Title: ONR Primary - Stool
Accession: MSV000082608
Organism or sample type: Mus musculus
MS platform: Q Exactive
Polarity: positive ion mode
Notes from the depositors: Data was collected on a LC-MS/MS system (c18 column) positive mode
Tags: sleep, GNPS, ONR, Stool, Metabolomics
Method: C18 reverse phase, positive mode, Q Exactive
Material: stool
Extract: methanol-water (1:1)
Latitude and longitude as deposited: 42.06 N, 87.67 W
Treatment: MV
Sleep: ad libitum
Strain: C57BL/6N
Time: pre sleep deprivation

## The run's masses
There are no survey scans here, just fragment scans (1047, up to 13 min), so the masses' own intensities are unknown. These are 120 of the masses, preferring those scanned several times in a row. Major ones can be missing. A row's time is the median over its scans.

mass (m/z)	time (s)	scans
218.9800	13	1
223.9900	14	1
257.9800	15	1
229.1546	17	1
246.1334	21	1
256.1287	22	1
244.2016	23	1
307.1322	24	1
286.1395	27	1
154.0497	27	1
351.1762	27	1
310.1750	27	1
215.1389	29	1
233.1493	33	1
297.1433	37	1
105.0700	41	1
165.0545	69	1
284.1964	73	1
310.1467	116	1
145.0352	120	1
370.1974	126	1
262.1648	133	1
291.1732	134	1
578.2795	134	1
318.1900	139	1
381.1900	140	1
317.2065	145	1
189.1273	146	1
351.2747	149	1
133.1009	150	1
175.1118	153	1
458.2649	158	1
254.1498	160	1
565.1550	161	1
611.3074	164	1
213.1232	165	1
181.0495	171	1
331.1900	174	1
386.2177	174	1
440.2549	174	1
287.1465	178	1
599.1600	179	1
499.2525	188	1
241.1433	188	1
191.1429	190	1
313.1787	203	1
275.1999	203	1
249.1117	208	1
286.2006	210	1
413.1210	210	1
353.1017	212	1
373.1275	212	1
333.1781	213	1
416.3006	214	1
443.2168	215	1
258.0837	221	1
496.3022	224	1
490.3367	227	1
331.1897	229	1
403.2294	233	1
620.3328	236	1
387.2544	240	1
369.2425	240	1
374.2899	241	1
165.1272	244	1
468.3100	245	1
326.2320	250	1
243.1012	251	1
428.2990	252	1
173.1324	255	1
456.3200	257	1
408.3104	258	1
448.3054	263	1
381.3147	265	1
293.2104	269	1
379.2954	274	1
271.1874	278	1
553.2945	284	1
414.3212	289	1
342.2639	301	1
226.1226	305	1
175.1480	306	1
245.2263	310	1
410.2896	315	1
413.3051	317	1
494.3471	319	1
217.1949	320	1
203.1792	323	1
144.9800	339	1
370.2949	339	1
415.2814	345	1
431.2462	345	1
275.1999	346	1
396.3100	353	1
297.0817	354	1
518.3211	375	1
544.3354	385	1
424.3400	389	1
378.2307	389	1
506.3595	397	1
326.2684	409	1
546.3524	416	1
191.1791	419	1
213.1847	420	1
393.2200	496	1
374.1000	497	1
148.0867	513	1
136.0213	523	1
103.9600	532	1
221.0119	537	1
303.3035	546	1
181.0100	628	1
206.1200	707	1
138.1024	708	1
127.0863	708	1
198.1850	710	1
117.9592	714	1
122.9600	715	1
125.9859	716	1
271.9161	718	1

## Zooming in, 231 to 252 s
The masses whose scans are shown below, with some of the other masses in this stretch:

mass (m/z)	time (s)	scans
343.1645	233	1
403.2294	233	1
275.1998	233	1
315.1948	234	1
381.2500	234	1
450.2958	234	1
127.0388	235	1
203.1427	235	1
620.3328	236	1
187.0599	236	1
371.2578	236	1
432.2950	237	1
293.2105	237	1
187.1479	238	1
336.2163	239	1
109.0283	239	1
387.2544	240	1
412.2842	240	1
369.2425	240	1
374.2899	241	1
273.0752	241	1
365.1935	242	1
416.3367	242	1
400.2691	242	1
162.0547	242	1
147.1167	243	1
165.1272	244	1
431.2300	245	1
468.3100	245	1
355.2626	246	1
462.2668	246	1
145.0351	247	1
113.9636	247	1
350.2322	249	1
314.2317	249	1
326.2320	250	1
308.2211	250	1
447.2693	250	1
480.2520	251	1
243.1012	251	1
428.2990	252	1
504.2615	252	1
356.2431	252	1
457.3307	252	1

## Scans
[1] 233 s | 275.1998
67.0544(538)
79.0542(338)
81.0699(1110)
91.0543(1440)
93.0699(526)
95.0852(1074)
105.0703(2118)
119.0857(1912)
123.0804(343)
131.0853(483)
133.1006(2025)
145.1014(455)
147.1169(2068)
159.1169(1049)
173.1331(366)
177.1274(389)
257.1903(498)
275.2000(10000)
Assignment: The ion is C18H27O2+. Estimated probability 1.00.
Assigned peaks: 275.2000 precursor | 257.1903 C18H25O+ | 177.1274 C12H17O+ | 173.1331 C13H17+ | 159.1169 C12H15+ | 147.1169 C11H15+ | 145.1014 C11H13+ | 133.1006 C10H13+ | 131.0853 C10H11+ | 123.0804 C8H11O+ | 119.0857 C9H11+ | 105.0703 C8H9+ | 95.0852 C7H11+ | 93.0699 C7H9+ | 91.0543 C7H7+ | 81.0699 C6H9+ | 79.0542 C6H7+ | 67.0544 C5H7+

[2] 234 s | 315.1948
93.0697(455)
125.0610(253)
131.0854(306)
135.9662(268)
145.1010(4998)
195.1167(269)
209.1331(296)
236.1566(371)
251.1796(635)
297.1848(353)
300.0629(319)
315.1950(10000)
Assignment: The ion is C20H27O3+. Estimated probability 1.00.
Assigned peaks: 315.1950 precursor | 297.1848 C20H25O2+ | 251.1796 C19H23+ | 209.1331 C16H17+ | 195.1167 C15H15+ | 145.1010 C11H13+ | 131.0854 C10H11+ | 93.0697 C7H9+

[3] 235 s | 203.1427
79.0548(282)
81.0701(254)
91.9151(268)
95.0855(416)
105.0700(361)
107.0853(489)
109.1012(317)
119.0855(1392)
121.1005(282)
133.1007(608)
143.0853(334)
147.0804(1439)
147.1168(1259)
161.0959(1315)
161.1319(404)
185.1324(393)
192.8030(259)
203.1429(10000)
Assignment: The ion is C14H19O+. Estimated probability 1.00.
Assigned peaks: 203.1429 precursor | 185.1324 C14H17+ | 161.1319 C12H17+ | 161.0959 C11H13O+ | 147.1168 C11H15+ | 147.0804 C10H11O+ | 143.0853 C11H11+ | 133.1007 C10H13+ | 121.1005 C9H13+ | 119.0855 C9H11+ | 109.1012 C8H13+ | 107.0853 C8H11+ | 105.0700 C8H9+ | 95.0855 C7H11+ | 81.0701 C6H9+ | 79.0548 C6H7+

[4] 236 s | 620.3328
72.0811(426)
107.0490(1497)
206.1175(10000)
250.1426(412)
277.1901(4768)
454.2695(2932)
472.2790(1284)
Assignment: By mass alone: 107.0490 C7H7O+. Ranked ion formulas (unconfirmed): C35H46N3O7+, score 0.09. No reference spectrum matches.

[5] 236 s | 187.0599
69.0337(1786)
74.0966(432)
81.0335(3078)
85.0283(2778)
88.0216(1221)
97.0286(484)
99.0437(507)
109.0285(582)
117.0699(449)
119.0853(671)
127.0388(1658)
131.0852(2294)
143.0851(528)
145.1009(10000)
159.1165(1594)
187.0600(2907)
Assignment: Best ion formula, uncertain: C8H11O5+.

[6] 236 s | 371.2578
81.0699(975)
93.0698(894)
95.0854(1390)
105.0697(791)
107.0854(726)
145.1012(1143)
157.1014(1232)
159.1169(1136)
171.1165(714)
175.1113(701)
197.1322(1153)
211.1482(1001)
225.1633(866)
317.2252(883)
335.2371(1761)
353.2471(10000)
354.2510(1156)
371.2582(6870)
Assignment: The ion is C24H35O3+. Estimated probability 1.00. Likely class: Steroids and steroid derivatives.
Assigned peaks: 371.2582 precursor | 353.2471 C24H33O2+ | 335.2371 C24H31O+ | 317.2252 C24H29+ | 225.1633 C17H21+ | 211.1482 C16H19+ | 197.1322 C15H17+ | 175.1113 C12H15O+ | 171.1165 C13H15+ | 159.1169 C12H15+ | 157.1014 C12H13+ | 145.1012 C11H13+ | 107.0854 C8H11+ | 105.0697 C8H9+ | 95.0854 C7H11+ | 93.0698 C7H9+ | 81.0699 C6H9+

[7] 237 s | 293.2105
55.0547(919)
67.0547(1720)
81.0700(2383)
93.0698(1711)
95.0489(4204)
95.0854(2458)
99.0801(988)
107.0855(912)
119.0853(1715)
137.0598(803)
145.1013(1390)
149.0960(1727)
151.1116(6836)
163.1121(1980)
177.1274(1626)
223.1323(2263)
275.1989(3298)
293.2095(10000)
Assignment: The ion is C18H29O3+. Estimated probability 1.00.
Assigned peaks: 293.2095 precursor | 223.1323 C13H19O3+ | 177.1274 C12H17O+ | 163.1121 C11H15O+ | 151.1116 C10H15O+ | 149.0960 C10H13O+ | 145.1013 C11H13+ | 137.0598 C8H9O2+ | 119.0853 C9H11+ | 107.0855 C8H11+ | 99.0801 C6H11O+ | 95.0854 C7H11+ | 95.0489 C6H7O+ | 93.0698 C7H9+ | 81.0700 C6H9+ | 67.0547 C5H7+ | 55.0547 C4H7+

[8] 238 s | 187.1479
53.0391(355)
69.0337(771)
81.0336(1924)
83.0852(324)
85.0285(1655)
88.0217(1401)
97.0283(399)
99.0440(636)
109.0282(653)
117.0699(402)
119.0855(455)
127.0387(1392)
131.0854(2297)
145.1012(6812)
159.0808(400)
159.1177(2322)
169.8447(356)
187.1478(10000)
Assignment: Best ion formula, uncertain: C14H19+. Estimated probability 0.76.
Assigned peaks: 187.1478 precursor | 159.1177 C12H15+ | 145.1012 C11H13+ | 131.0854 C10H11+ | 119.0855 C9H11+ | 117.0699 C9H9+ | 83.0852 C6H11+ | 53.0391 C4H5+

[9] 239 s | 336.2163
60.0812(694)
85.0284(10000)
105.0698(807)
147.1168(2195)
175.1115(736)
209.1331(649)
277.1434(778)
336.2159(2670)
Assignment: The ion is C19H30NO4+. Estimated probability 1.00.
Assigned peaks: 336.2159 precursor | 277.1434 C16H21O4+ | 209.1331 C16H17+ | 175.1115 C12H15O+ | 147.1168 C11H15+ | 105.0698 C8H9+ | 85.0284 C4H5O2+ | 60.0812 C3H10N+

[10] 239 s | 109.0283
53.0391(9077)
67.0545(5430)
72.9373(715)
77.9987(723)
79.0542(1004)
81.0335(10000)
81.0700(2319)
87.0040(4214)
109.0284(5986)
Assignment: The ion is C6H5O2+. Possibly formed in the source. Estimated probability 0.98.
Assigned peaks: 109.0284 precursor | 81.0335 C5H5O+ | 53.0391 C4H5+

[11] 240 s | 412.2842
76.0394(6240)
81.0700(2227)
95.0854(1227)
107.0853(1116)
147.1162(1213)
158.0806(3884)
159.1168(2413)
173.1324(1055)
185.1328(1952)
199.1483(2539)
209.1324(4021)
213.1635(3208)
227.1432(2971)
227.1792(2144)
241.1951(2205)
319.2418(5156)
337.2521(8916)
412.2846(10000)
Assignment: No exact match. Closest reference: Glycoursodeoxycholic acid, CC(CCC(=O)NCC(=O)O)C1CCC2C3C(O)CC4CC(O)CCC4(C)C3CCC12C ([M+H-2H2O]+ 414.3003), shifted by -2.0157 (-H2). (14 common, 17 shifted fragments) Ion formula C26H38NO3+. The scaffold is a hypothesis.
Assigned peaks: 412.2846 precursor | 337.2521 C24H33O+ | 319.2418 C24H31+ | 241.1951 C18H25+ | 227.1792 C17H23+ | 227.1432 C16H19O+ | 213.1635 C16H21+ | 209.1324 C16H17+ | 199.1483 C15H19+ | 185.1328 C14H17+ | 173.1324 C13H17+ | 159.1168 C12H15+ | 158.0806 C7H12NO3+ | 147.1162 C11H15+ | 107.0853 C8H11+ | 95.0854 C7H11+ | 81.0700 C6H9+ | 76.0394 C2H6NO2+

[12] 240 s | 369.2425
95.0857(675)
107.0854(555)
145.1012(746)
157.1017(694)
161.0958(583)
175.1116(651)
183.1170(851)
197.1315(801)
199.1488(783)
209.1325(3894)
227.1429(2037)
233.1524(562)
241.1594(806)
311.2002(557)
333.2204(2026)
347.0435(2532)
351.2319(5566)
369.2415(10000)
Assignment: The ion is C24H33O3+. Estimated probability 1.00.
Assigned peaks: 369.2415 precursor | 351.2319 C24H31O2+ | 333.2204 C24H29O+ | 311.2002 C21H27O2+ | 241.1594 C17H21O+ | 227.1429 C16H19O+ | 209.1325 C16H17+ | 199.1488 C15H19+ | 197.1315 C15H17+ | 183.1170 C14H15+ | 175.1116 C12H15O+ | 161.0958 C11H13O+ | 157.1017 C12H13+ | 145.1012 C11H13+ | 107.0854 C8H11+ | 95.0857 C7H11+

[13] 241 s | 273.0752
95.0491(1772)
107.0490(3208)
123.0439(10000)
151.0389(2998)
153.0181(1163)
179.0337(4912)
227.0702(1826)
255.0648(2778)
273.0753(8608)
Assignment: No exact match. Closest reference: Dihydrodaidzein, O=C1c2ccc(O)cc2OCC1c1ccc(O)cc1 ([M+H]+ 257.0808), shifted by +15.9949 (+O). (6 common, 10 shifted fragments) Likely C15H12O5, observed as [M+H]+. Probably an extra oxygen (hydroxylated or oxidized form); the site is not known. Treat the relationship as a lead only.
Assigned peaks: 273.0753 precursor | 255.0648 C15H11O4+ | 227.0702 C14H11O3+ | 179.0337 C9H7O4+ | 153.0181 C7H5O4+ | 151.0389 C8H7O3+ | 123.0439 C7H7O2+ | 107.0490 C7H7O+ | 95.0491 C6H7O+

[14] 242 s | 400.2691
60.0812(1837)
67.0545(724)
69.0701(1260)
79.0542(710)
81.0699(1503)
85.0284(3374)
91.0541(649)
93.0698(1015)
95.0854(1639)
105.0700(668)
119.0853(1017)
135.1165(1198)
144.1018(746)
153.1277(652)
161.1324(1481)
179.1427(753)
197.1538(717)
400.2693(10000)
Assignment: Level 3: CAR 14:2;O2 | C21H37NO6 | [M+H]+. Only the carbons, unsaturation and extra oxygens of the chain are known.
Assigned peaks: 400.2693 precursor | 197.1538 C12H21O2+ | 179.1427 C12H19O+ | 161.1324 C12H17+ | 153.1277 C10H17O+ | 144.1018 C7H14NO2+ | 135.1165 C10H15+ | 119.0853 C9H11+ | 105.0700 C8H9+ | 95.0854 C7H11+ | 93.0698 C7H9+ | 91.0541 C7H7+ | 85.0284 C4H5O2+ | 81.0699 C6H9+ | 79.0542 C6H7+ | 69.0701 C5H9+ | 67.0545 C5H7+ | 60.0812 C3H10N+

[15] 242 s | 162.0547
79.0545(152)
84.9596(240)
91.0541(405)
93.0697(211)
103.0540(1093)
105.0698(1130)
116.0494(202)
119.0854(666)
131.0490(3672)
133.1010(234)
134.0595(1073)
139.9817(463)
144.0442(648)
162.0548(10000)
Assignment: Best ion formula, uncertain: C9H8NO2+. This spectrum alone may not be enough to confirm it.

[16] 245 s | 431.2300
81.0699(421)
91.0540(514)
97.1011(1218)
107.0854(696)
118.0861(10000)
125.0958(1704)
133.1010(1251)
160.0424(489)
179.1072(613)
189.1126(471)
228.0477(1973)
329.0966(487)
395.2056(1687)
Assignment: By mass alone: 133.1010 C10H13+, 125.0958 C8H13O+, 118.0861 C5H12NO2+, 107.0854 C8H11+, 97.1011 C7H13+, 91.0540 C7H7+. Formula: undetermined. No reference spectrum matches.

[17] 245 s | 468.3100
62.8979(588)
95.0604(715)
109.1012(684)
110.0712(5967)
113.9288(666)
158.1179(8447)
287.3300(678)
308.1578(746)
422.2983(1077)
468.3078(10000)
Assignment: Best ion formula, uncertain: C29H42NO4+. A better scan would help confirm this. Estimated probability 0.80.
Assigned peaks: 468.3078 precursor | 158.1179 C8H16NO2+ | 109.1012 C8H13+

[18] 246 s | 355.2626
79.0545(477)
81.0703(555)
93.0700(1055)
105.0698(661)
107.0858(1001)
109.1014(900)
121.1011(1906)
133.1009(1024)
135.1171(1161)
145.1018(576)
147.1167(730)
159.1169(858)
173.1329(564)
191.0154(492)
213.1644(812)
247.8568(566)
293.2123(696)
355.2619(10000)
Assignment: The ion is C24H35O2+. Estimated probability 0.98.
Ranked candidates for C24H34O2 [M+H]+: CC(=O)OC1CCC2(C)C(CCC3C2CCC24C=C=CCC2CCC34)C1: 23% | CC(C=CC(=O)O)C1CCC2C3C=CC4=CCCCC4(C)C3CCC12C (in silico): 4% | other: 73%
Assigned peaks: 355.2619 precursor | 213.1644 C16H21+ | 173.1329 C13H17+ | 159.1169 C12H15+ | 147.1167 C11H15+ | 145.1018 C11H13+ | 135.1171 C10H15+ | 133.1009 C10H13+ | 121.1011 C9H13+ | 109.1014 C8H13+ | 107.0858 C8H11+ | 105.0698 C8H9+ | 93.0700 C7H9+ | 81.0703 C6H9+ | 79.0545 C6H7+

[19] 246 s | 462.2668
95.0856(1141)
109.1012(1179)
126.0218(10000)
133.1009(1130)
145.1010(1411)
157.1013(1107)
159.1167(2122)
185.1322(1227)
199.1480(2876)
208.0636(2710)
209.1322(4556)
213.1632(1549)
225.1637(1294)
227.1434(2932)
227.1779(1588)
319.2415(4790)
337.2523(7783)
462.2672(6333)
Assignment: Best ion formula, uncertain: C26H40NO4S+. Estimated probability 0.64.
Assigned peaks: 462.2672 precursor | 337.2523 C24H33O+ | 319.2415 C24H31+ | 227.1434 C16H19O+ | 225.1637 C17H21+ | 213.1632 C16H21+ | 209.1322 C16H17+ | 208.0636 C7H14NO4S+ | 199.1480 C15H19+ | 185.1322 C14H17+ | 159.1167 C12H15+ | 157.1013 C12H13+ | 145.1010 C11H13+ | 133.1009 C10H13+ | 126.0218 C2H8NO3S+ | 109.1012 C8H13+ | 95.0856 C7H11+

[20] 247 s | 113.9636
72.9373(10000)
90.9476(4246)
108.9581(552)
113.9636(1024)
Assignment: Reads as iron adduct ion (FeC2H4NO+). Estimated probability 0.97.

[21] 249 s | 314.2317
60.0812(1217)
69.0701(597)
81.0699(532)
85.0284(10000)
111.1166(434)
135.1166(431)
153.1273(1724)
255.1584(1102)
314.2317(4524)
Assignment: Lipid: CAR 10:1 (C17H31NO4, [M+H]+). Double-bond position and branching are not determined.
Assigned peaks: 314.2317 precursor | 255.1584 C14H23O4+ | 153.1273 C10H17O+ | 135.1166 C10H15+ | 111.1166 C8H15+ | 85.0284 C4H5O2+ | 81.0699 C6H9+ | 69.0701 C5H9+ | 60.0812 C3H10N+

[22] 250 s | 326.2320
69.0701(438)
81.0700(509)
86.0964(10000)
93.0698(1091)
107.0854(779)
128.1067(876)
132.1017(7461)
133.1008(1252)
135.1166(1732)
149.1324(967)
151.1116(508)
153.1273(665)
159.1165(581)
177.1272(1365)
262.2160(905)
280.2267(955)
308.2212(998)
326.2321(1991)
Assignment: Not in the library, but it fragments like JA-L-Ile (CCC=CCC1C(=O)CCC1CC(=O)NC(C(=O)O)C(C)CC) offset by +2.0157 = +H2. (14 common, 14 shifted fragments) Likely C18H31NO4, observed as [M+H]+. The link is tentative.
Assigned peaks: 326.2321 precursor | 308.2212 C18H30NO3+ | 280.2267 C17H30NO2+ | 262.2160 C17H28NO+ | 177.1272 C12H17O+ | 153.1273 C10H17O+ | 151.1116 C10H15O+ | 149.1324 C11H17+ | 135.1166 C10H15+ | 133.1008 C10H13+ | 132.1017 C6H14NO2+ | 128.1067 C7H14NO+ | 107.0854 C8H11+ | 93.0698 C7H9+ | 86.0964 C5H12N+ | 81.0700 C6H9+ | 69.0701 C5H9+

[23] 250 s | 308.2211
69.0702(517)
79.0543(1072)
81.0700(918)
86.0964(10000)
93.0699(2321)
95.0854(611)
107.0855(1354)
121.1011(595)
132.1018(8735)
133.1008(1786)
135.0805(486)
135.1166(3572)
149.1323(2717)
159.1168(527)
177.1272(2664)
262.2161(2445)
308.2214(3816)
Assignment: Elutes with scan 22, and together they fit one molecule, C18H31NO4, as [M+H]+ there and [M+H-H2O]+ here. So this ion is probably C18H30NO3+.
Assigned peaks: 308.2214 precursor | 262.2161 C17H28NO+ | 177.1272 C12H17O+ | 159.1168 C12H15+ | 149.1323 C11H17+ | 135.1166 C10H15+ | 133.1008 C10H13+ | 132.1018 C6H14NO2+ | 121.1011 C9H13+ | 107.0855 C8H11+ | 95.0854 C7H11+ | 93.0699 C7H9+ | 86.0964 C5H12N+ | 81.0700 C6H9+ | 79.0543 C6H7+ | 69.0702 C5H9+

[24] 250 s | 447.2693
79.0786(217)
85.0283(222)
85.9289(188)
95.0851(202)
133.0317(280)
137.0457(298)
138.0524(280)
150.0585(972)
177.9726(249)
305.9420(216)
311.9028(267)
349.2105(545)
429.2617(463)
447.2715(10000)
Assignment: Best ion formula, uncertain: C24H40NaO6+. A better scan would help confirm this.

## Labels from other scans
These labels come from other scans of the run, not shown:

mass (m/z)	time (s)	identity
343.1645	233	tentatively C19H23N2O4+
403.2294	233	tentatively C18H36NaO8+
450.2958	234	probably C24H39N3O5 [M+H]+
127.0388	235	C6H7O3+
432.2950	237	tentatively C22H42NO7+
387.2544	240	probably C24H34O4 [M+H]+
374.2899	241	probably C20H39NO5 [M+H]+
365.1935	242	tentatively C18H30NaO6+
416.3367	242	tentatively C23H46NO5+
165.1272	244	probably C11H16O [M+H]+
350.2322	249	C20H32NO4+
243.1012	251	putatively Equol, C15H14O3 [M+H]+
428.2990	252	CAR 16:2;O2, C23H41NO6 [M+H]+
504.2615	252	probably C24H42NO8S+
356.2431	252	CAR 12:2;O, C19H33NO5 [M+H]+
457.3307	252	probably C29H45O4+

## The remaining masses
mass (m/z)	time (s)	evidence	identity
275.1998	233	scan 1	C18H27O2+
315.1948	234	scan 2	C20H27O3+
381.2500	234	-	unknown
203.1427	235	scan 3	C14H19O+
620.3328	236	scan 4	unknown
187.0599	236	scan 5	tentatively C8H11O5+
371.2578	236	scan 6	C24H35O3+
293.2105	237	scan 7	C18H29O3+
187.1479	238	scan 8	tentatively C14H19+
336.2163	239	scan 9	C19H30NO4+
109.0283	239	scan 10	C6H5O2+
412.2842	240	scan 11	C26H38NO3+
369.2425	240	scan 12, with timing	probably [M+H-H2O]+ of the molecule that gives 387.2544 (C24H34O4)
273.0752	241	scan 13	probably C15H12O5 [M+H]+
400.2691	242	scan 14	CAR 14:2;O2, C21H37NO6 [M+H]+
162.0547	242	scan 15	tentatively C9H8NO2+
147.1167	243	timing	probably [M+H-H2O]+ of the molecule that gives 165.1272 (C11H16O)
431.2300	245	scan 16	unknown
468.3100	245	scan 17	tentatively C29H42NO4+
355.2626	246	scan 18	C24H35O2+
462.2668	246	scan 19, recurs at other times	tentatively C26H40NO4S+ (perhaps background, or a peak's tail)
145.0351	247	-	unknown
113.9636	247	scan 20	probably an iron adduct ion
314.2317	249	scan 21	CAR 10:1, C17H31NO4 [M+H]+
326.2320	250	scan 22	probably C18H31NO4 [M+H]+
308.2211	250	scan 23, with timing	probably [M+H-H2O]+ of the molecule that gives 326.2320 (C18H31NO4)
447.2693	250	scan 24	tentatively C24H40NaO6+
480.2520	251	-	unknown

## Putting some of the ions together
- At 240 s, 2 masses probably come from one molecule, C24H34O4: 387.2544 [M+H]+ and 369.2425 [M+H-H2O]+.
- At 244 s, 2 masses probably come from one molecule, C11H16O: 165.1272 [M+H]+ and 147.1167 [M+H-H2O]+.
- At 250 s, 2 masses probably come from one molecule, C18H31NO4: 326.2320 [M+H]+ and 308.2211 [M+H-H2O]+.